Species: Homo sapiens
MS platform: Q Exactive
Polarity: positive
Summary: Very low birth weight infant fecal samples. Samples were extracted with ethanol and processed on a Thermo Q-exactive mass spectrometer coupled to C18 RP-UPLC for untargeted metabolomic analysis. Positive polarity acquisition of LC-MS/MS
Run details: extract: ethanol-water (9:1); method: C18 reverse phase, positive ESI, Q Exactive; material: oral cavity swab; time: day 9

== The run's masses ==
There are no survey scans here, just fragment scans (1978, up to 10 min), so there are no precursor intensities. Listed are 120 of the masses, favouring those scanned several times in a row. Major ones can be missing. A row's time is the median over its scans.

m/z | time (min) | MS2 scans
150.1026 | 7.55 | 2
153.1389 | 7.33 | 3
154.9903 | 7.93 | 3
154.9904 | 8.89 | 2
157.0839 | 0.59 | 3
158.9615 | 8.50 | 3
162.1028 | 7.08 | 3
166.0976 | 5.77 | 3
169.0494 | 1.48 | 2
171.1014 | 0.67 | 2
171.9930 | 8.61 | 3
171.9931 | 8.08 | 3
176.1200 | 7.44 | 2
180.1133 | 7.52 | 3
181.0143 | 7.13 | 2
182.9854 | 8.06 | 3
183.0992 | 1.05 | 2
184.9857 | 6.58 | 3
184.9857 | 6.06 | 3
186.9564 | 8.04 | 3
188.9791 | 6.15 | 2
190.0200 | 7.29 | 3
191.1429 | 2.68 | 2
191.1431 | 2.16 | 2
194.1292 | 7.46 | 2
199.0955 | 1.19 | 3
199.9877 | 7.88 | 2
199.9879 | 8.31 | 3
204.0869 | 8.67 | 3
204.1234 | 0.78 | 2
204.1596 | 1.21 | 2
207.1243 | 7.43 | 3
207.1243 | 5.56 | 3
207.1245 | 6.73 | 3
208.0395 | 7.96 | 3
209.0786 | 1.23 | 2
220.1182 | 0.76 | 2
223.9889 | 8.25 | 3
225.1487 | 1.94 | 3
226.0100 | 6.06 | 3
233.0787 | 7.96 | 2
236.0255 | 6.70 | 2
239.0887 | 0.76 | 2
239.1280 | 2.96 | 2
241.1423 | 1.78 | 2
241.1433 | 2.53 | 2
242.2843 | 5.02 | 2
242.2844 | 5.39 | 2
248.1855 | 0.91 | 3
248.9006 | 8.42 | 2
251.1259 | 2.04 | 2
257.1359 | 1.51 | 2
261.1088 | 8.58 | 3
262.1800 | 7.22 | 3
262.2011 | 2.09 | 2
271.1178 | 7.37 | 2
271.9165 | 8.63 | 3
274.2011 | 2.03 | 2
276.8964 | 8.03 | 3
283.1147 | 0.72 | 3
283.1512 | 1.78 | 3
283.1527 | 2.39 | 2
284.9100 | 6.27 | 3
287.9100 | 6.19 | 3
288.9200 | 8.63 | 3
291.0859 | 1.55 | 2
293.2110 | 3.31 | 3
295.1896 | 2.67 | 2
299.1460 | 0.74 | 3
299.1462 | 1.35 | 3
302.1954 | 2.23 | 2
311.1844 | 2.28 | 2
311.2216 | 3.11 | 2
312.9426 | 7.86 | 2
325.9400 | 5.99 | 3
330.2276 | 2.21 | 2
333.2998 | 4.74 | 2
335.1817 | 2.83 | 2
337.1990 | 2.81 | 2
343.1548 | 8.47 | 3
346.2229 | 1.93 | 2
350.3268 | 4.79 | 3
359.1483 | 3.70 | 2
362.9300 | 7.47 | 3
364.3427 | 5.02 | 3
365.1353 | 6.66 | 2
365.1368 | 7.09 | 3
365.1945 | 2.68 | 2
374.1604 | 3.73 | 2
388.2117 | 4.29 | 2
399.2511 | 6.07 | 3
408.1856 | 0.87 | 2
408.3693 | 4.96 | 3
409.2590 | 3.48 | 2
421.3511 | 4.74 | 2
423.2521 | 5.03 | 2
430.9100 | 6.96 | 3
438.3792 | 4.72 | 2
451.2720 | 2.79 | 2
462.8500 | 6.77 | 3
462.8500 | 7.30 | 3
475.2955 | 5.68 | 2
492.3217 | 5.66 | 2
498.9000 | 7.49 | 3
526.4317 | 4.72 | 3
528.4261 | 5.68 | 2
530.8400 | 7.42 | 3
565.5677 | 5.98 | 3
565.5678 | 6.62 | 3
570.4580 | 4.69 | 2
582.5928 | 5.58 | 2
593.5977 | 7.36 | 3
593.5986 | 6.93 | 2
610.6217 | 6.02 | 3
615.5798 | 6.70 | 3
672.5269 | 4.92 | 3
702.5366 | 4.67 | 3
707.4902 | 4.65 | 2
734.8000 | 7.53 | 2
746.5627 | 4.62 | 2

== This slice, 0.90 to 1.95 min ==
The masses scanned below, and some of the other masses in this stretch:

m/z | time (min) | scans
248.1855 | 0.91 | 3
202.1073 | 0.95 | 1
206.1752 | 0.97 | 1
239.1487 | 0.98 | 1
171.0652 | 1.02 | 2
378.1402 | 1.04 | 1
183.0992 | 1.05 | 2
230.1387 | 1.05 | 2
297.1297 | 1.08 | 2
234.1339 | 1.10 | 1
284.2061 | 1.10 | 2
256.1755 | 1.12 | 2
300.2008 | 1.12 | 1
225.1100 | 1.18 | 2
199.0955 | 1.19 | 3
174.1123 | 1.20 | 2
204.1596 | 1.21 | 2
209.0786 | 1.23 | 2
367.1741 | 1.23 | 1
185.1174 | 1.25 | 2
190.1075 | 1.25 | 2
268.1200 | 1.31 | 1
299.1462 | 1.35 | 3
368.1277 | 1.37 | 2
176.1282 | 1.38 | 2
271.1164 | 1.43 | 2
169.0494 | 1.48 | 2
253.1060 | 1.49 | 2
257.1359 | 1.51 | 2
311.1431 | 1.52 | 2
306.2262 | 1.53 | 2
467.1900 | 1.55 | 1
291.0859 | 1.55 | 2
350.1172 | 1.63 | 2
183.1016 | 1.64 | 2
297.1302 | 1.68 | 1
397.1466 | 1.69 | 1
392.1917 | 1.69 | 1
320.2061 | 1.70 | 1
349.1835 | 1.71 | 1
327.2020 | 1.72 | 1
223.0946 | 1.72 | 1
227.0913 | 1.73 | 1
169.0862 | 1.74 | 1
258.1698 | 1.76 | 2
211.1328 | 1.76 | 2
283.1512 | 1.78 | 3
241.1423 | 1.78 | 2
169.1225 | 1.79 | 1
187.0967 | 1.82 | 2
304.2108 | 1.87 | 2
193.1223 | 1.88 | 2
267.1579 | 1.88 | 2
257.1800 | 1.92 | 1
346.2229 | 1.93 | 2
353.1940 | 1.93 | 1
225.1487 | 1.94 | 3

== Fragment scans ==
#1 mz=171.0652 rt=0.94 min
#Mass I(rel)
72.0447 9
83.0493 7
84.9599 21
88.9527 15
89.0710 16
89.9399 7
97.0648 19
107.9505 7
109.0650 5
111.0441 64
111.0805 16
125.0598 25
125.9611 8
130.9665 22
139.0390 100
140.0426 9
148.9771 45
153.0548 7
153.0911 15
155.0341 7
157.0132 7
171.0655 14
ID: Likely formula C8H10O4 ([M+H]+, ion C8H11O4+).
Fragment ions:
83.0493 C5H7O+
97.0648 C6H9O+
109.0650 C7H9O+
111.0441 C6H7O2+
125.0598 C7H9O2+
139.0390 C7H7O3+
153.0548 C8H9O3+
155.0341 C7H7O4+
171.0655 precursor

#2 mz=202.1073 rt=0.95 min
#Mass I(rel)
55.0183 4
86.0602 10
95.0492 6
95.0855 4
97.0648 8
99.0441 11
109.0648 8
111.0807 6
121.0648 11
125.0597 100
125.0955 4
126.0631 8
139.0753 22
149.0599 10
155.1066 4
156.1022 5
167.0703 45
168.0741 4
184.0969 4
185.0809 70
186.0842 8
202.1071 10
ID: The ion is C9H16NO4+.
Fragment ions:
95.0492 C6H7O+
95.0855 C7H11+
97.0648 C6H9O+
99.0441 C5H7O2+
109.0648 C7H9O+
111.0807 C7H11O+
121.0648 C8H9O+
125.0597 C7H9O2+
139.0753 C8H11O2+
149.0599 C9H9O2+
156.1022 C8H14NO2+
167.0703 C9H11O3+
184.0969 C9H14NO3+
185.0809 C9H13O4+
202.1071 precursor

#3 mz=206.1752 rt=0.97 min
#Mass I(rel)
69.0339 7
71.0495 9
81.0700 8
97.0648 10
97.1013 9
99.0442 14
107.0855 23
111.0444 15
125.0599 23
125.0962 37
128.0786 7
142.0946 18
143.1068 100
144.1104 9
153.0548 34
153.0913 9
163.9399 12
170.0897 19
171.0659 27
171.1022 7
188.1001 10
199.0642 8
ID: Likely formula C10H20O3 ([M+NH4]+, ion C10H24NO3+).
Fragment ions:
69.0339 C4H5O+
71.0495 C4H7O+
81.0700 C6H9+
97.0648 C6H9O+
97.1013 C7H13+
99.0442 C5H7O2+
107.0855 C8H11+
125.0962 C8H13O+
143.1068 C8H15O2+

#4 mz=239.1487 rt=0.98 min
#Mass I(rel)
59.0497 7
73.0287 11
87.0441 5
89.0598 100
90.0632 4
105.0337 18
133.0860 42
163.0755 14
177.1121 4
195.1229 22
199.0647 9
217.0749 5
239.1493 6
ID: The ion is C10H23O6+. Class: Organooxygen compounds. Possibly formed in the source.
Fragment ions:
59.0497 C3H7O+
73.0287 C3H5O2+
87.0441 C4H7O2+
89.0598 C4H9O2+
105.0337 C7H5O+
133.0860 C6H13O3+
177.1121 C8H17O4+
195.1229 C8H19O5+
239.1493 precursor

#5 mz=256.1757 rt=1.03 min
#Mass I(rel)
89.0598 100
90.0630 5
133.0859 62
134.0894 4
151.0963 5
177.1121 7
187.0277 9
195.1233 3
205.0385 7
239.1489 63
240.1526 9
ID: pentaethylene glycol, OCCOCCOCCOCCOCCO; C10H22O6, [M+NH4]+. No standard was run. Class: Organooxygen compounds.
Ranked candidates for C10H22O6 [M+NH4]+:
0.90 pentaethylene glycol, OCCOCCOCCOCCOCCO
0.10 none of these
Fragment ions:
89.0598 C4H9O2+
133.0859 C6H13O3+
151.0963 C6H15O4+
177.1121 C8H17O4+
239.1489 C10H23O6+

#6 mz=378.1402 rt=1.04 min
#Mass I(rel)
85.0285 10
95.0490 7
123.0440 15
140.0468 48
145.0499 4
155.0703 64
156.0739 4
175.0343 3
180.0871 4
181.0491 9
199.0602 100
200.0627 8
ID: [M+NH4]+ of C15H20O10: Glucosyringic acid, COc1cc(C(=O)O)cc(OC)c1OC1OC(CO)C(O)C(O)C1O, or an isomer much like it. Class: Tannins.
Ranked candidates for C15H20O10 [M+NH4]+:
0.40 Glucosyringic acid, COc1cc(C(=O)O)cc(OC)c1OC1OC(CO)C(O)C(O)C1O
0.12 Benzoic acid + 1O, 2MeO, O-Hex, COc1cc(C(=O)OC2OC(CO)C(O)C(O)C2O)cc(OC)c1O
0.48 none of these
Fragment ions:
85.0285 C4H5O2+
95.0490 C6H7O+
123.0440 C7H7O2+
140.0468 C7H8O3+•
155.0703 C8H11O3+
181.0491 C9H9O4+
199.0602 C9H11O5+

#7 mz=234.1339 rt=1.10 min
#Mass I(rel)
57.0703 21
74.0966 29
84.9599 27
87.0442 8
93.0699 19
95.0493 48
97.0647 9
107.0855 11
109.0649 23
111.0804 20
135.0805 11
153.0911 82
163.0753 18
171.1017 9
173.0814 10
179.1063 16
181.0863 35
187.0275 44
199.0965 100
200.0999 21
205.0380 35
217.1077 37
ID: The ion is C10H20NO5+.
Fragment ions:
57.0703 C4H9+
87.0442 C4H7O2+
93.0699 C7H9+
95.0493 C6H7O+
97.0647 C6H9O+
107.0855 C8H11+
109.0649 C7H9O+
111.0804 C7H11O+
135.0805 C9H11O+
153.0911 C9H13O2+
163.0753 C10H11O2+
171.1017 C9H15O3+
173.0814 C8H13O4+
181.0863 C10H13O3+
199.0965 C10H15O4+
217.1077 C10H17O5+

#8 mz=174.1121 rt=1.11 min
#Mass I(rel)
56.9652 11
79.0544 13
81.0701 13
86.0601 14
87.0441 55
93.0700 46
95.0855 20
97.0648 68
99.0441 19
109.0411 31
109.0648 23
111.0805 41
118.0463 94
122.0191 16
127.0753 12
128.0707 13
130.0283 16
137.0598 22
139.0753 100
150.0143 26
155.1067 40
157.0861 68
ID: Likely formula C8H12O3 ([M+NH4]+, ion C8H16NO3+).
Fragment ions:
79.0544 C6H7+
81.0701 C6H9+
87.0441 C4H7O2+
93.0700 C7H9+
95.0855 C7H11+
97.0648 C6H9O+
99.0441 C5H7O2+
109.0648 C7H9O+
111.0805 C7H11O+
127.0753 C7H11O2+
139.0753 C8H11O2+
157.0861 C8H13O3+

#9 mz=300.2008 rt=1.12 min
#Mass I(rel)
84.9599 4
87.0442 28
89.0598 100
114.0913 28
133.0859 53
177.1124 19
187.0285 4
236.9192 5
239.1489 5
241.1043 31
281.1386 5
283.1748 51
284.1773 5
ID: The ion is C12H30NO7+. Class: Organooxygen compounds.
Fragment ions:
87.0442 C4H7O2+
89.0598 C4H9O2+
133.0859 C6H13O3+
239.1489 C10H23O6+
283.1748 C12H27O7+

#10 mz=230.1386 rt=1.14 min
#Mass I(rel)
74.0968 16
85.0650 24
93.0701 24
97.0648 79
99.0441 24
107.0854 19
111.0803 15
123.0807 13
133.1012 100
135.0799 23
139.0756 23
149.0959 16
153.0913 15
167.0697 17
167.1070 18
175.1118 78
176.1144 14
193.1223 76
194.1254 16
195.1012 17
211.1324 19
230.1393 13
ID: Likely formula C11H16O4 ([M+NH4]+, ion C11H20NO4+).
Fragment ions:
85.0650 C5H9O+
93.0701 C7H9+
97.0648 C6H9O+
99.0441 C5H7O2+
107.0854 C8H11+
111.0803 C7H11O+
123.0807 C8H11O+
133.1012 C10H13+
135.0799 C9H11O+
139.0756 C8H11O2+
149.0959 C10H13O+
153.0913 C9H13O2+
167.0697 C9H11O3+
167.1070 C10H15O2+
195.1012 C11H15O3+
230.1393 precursor

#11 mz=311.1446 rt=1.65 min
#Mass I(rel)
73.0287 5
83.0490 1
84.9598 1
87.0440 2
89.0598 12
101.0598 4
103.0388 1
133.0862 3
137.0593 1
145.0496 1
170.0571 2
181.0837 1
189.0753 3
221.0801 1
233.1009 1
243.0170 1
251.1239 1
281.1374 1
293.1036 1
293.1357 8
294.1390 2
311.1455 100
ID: Best formula C11H22N2O8 as [M+H]+; not identified further.
Fragment ions:
73.0287 C3H5O2+
83.0490 C5H7O+
87.0440 C4H7O2+
89.0598 C4H9O2+
101.0598 C5H9O2+
103.0388 C4H7O3+
133.0862 C6H13O3+
137.0593 C8H9O2+
145.0496 C6H9O4+
170.0571 C8H10O4+•
189.0753 C8H13O5+
233.1009 C10H17O6+
251.1239 C9H19N2O6+
293.1357 C11H21N2O7+
311.1455 precursor

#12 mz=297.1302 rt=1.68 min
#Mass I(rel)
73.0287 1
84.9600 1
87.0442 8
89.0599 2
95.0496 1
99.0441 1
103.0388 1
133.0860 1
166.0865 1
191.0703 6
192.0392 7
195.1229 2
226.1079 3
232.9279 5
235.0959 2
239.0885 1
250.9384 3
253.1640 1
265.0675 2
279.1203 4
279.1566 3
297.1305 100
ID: Likely formula C13H22O6 ([M+Na]+, ion C13H22NaO6+). This scan alone may not settle the call.
Fragment ions:
73.0287 C3H5O2+
87.0442 C4H7O2+
89.0599 C4H9O2+
95.0496 C6H7O+
99.0441 C5H7O2+
103.0388 C4H7O3+
133.0860 C6H13O3+
191.0703 C11H11O3+
195.1229 C8H19O5+
239.0885 C10H16NaO5+
279.1203 C13H20NaO5+
297.1305 precursor

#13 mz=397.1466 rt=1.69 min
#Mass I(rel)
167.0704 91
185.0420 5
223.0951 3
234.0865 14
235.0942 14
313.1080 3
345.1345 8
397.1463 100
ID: Tentatively Dihydrosyringin, COc1cc(CCCO)cc(OC)c1OC1OC(CO)C(O)C(O)C1O or a related isomer (C17H26O9, [M+Na]+).
Ranked candidates for C17H26O9 [M+Na]+:
0.41 Dihydrosyringin, COc1cc(CCCO)cc(OC)c1OC1OC(CO)C(O)C(O)C1O
0.59 none of these
Fragment ions:
167.0704 C9H11O3+
185.0420 C6H10NaO5+
234.0865 C11H15NaO4+•
235.0942 C11H16NaO4+
397.1463 precursor

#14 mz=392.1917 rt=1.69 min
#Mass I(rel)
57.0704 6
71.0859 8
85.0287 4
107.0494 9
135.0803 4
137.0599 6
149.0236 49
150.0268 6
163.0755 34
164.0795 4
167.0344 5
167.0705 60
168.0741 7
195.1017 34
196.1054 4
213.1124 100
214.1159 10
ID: Elutes with scan 13, and together they fit one molecule, C17H26O9, as [M+Na]+ there and [M+NH4]+ here. Tentatively Dihydrosyringin, COc1cc(CCCO)cc(OC)c1OC1OC(CO)C(O)C(O)C1O or a related isomer (C17H26O9, [M+NH4]+).
Fragment ions:
57.0704 C4H9+
71.0859 C5H11+
85.0287 C4H5O2+
107.0494 C7H7O+
135.0803 C9H11O+
137.0599 C8H9O2+
149.0236 C8H5O3+
163.0755 C10H11O2+
167.0344 C8H7O4+
167.0705 C9H11O3+
195.1017 C11H15O3+
213.1124 C11H17O4+

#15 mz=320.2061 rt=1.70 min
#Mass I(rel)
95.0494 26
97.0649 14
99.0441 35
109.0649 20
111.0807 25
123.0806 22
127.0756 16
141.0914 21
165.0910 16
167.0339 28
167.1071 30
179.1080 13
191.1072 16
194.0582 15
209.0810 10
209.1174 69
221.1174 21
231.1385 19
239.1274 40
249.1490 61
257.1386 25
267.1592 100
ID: Likely formula C15H26O6 ([M+NH4]+, ion C15H30NO6+). This scan alone may not settle the call.
Fragment ions:
95.0494 C6H7O+
97.0649 C6H9O+
99.0441 C5H7O2+
109.0649 C7H9O+
111.0807 C7H11O+
123.0806 C8H11O+
127.0756 C7H11O2+
141.0914 C8H13O2+
165.0910 C10H13O2+
167.0339 C8H7O4+
167.1071 C10H15O2+
191.1072 C12H15O2+
209.1174 C12H17O3+
221.1174 C13H17O3+
231.1385 C15H19O2+
239.1274 C13H19O4+
249.1490 C15H21O3+
257.1386 C13H21O5+
267.1592 C15H23O4+

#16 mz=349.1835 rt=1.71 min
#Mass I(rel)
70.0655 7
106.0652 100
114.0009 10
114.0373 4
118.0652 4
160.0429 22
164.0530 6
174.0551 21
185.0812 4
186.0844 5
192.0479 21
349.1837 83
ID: The ion is C14H30NaO8+. Another ion of the same compound would help confirm this. Much of the strong signal is not assigned to this ion.

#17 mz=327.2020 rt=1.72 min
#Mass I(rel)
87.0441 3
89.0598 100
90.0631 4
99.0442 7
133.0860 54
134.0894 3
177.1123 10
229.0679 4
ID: [M+H]+ of C14H30O8; best candidate, uncertain: heptaethylene glycol, OCCOCCOCCOCCOCCOCCOCCO. Class: Organooxygen compounds.
Ranked candidates for C14H30O8 [M+H]+:
0.57 heptaethylene glycol, OCCOCCOCCOCCOCCOCCOCCO
0.43 none of these
Fragment ions:
89.0598 C4H9O2+
99.0442 C5H7O2+
133.0860 C6H13O3+
177.1123 C8H17O4+

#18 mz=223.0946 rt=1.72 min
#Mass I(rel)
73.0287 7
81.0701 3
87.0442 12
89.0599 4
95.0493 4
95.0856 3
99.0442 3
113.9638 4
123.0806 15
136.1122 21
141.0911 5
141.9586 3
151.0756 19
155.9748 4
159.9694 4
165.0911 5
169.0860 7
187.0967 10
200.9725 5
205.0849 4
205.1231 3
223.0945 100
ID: Likely formula C10H16O4 ([M+Na]+, ion C10H16NaO4+). This scan alone may not settle the call.
Fragment ions:
73.0287 C3H5O2+
81.0701 C6H9+
87.0442 C4H7O2+
89.0599 C4H9O2+
95.0493 C6H7O+
95.0856 C7H11+
99.0442 C5H7O2+
123.0806 C8H11O+
141.0911 C8H13O2+
151.0756 C9H11O2+
165.0911 C10H13O2+
169.0860 C9H13O3+
187.0967 C9H15O4+
223.0945 precursor

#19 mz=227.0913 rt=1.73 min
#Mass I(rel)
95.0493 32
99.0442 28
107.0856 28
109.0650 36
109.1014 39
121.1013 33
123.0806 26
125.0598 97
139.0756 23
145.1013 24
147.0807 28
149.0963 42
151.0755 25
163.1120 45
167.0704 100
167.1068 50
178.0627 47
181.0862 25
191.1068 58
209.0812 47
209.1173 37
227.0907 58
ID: Ion formula probably C11H15O5+.
Fragment ions:
95.0493 C6H7O+
99.0442 C5H7O2+
107.0856 C8H11+
109.0650 C7H9O+
109.1014 C8H13+
121.1013 C9H13+
123.0806 C8H11O+
125.0598 C7H9O2+
139.0756 C8H11O2+
147.0807 C10H11O+
149.0963 C10H13O+
151.0755 C9H11O2+
167.0704 C9H11O3+
178.0627 C10H10O3+•
181.0862 C10H13O3+
209.0812 C11H13O4+
227.0907 precursor

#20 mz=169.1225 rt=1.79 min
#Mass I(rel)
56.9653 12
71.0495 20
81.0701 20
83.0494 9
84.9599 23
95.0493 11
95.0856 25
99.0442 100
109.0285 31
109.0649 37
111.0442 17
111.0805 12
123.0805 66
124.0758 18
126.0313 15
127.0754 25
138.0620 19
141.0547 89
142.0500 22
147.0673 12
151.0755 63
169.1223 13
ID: Likely formula C10H16O2 ([M+H]+, ion C10H17O2+).
Fragment ions:
71.0495 C4H7O+
81.0701 C6H9+
83.0494 C5H7O+
95.0493 C6H7O+
95.0856 C7H11+
99.0442 C5H7O2+
109.0649 C7H9O+
111.0442 C6H7O2+
111.0805 C7H11O+
123.0805 C8H11O+
127.0754 C7H11O2+
169.1223 precursor

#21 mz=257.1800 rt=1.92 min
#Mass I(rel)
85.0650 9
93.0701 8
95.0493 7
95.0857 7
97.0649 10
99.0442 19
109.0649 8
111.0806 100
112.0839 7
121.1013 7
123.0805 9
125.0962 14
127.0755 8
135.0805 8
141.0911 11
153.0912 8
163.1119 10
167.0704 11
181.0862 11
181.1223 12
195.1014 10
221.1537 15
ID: Small ions: 121.1013 C9H13+, 95.0857 C7H11+, 93.0701 C7H9+.

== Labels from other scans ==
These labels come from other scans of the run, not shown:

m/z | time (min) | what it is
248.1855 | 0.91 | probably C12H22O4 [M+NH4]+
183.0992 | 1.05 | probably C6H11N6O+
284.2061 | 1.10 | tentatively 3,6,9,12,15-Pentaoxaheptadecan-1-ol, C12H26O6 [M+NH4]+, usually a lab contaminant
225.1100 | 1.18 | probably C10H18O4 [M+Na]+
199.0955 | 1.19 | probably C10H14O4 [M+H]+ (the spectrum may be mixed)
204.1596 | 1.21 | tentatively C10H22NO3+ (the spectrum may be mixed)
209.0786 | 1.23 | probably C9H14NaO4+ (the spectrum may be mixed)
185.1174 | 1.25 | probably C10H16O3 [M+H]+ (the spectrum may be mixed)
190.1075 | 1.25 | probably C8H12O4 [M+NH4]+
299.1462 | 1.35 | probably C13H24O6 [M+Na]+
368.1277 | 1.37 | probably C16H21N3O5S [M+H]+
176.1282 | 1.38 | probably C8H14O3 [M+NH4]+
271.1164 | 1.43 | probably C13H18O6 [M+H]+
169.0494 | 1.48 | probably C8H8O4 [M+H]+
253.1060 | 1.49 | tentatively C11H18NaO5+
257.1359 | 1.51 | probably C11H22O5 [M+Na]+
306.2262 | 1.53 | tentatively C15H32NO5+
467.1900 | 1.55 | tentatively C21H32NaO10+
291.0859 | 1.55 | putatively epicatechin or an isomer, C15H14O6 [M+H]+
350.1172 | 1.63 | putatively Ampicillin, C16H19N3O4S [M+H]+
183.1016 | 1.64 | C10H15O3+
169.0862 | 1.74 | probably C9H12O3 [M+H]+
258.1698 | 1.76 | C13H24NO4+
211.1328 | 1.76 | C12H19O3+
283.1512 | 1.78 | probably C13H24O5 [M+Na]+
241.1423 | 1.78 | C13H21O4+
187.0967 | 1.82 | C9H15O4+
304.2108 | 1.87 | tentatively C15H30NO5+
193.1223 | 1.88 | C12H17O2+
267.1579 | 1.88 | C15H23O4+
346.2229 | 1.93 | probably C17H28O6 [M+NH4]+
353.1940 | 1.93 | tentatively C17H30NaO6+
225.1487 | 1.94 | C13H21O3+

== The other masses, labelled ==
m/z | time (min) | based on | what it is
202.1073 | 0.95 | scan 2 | C9H16NO4+
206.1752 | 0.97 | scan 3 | probably C10H20O3 [M+NH4]+
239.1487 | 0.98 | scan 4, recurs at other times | C10H23O6+ (perhaps background, or a peak's tail)
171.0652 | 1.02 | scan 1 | probably C8H10O4 [M+H]+
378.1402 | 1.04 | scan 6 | Glucosyringic acid or an isomer, C15H20O10 [M+NH4]+
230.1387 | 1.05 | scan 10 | probably C11H16O4 [M+NH4]+
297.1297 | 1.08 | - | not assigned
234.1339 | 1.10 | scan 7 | C10H20NO5+
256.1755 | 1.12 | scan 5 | pentaethylene glycol, C10H22O6 [M+NH4]+, usually a lab contaminant
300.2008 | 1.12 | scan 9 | C12H30NO7+
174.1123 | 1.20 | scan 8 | probably C8H12O3 [M+NH4]+
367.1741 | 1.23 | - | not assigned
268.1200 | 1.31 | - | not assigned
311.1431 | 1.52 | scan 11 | probably C11H22N2O8 [M+H]+
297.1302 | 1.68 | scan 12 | probably C13H22O6 [M+Na]+
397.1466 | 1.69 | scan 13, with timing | probably [M+Na]+ of the molecule that gives 392.1917 (tentatively Dihydrosyringin or an isomer)
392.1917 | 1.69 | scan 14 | tentatively Dihydrosyringin or an isomer, C17H26O9 [M+NH4]+
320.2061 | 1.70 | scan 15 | probably C15H26O6 [M+NH4]+
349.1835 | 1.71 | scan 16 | probably C14H30NaO8+ (the spectrum may be mixed)
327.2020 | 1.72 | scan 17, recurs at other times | tentatively heptaethylene glycol, C14H30O8 [M+H]+, usually a lab contaminant (perhaps background, or a peak's tail)
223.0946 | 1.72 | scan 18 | probably C10H16O4 [M+Na]+
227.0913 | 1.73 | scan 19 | tentatively C11H15O5+
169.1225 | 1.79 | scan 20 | probably C10H16O2 [M+H]+
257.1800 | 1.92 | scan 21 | not assigned

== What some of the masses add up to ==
- At 1.69 min, 2 masses probably come from one molecule, tentatively Dihydrosyringin or an isomer (C17H26O9): 392.1917 [M+NH4]+ and 397.1466 [M+Na]+.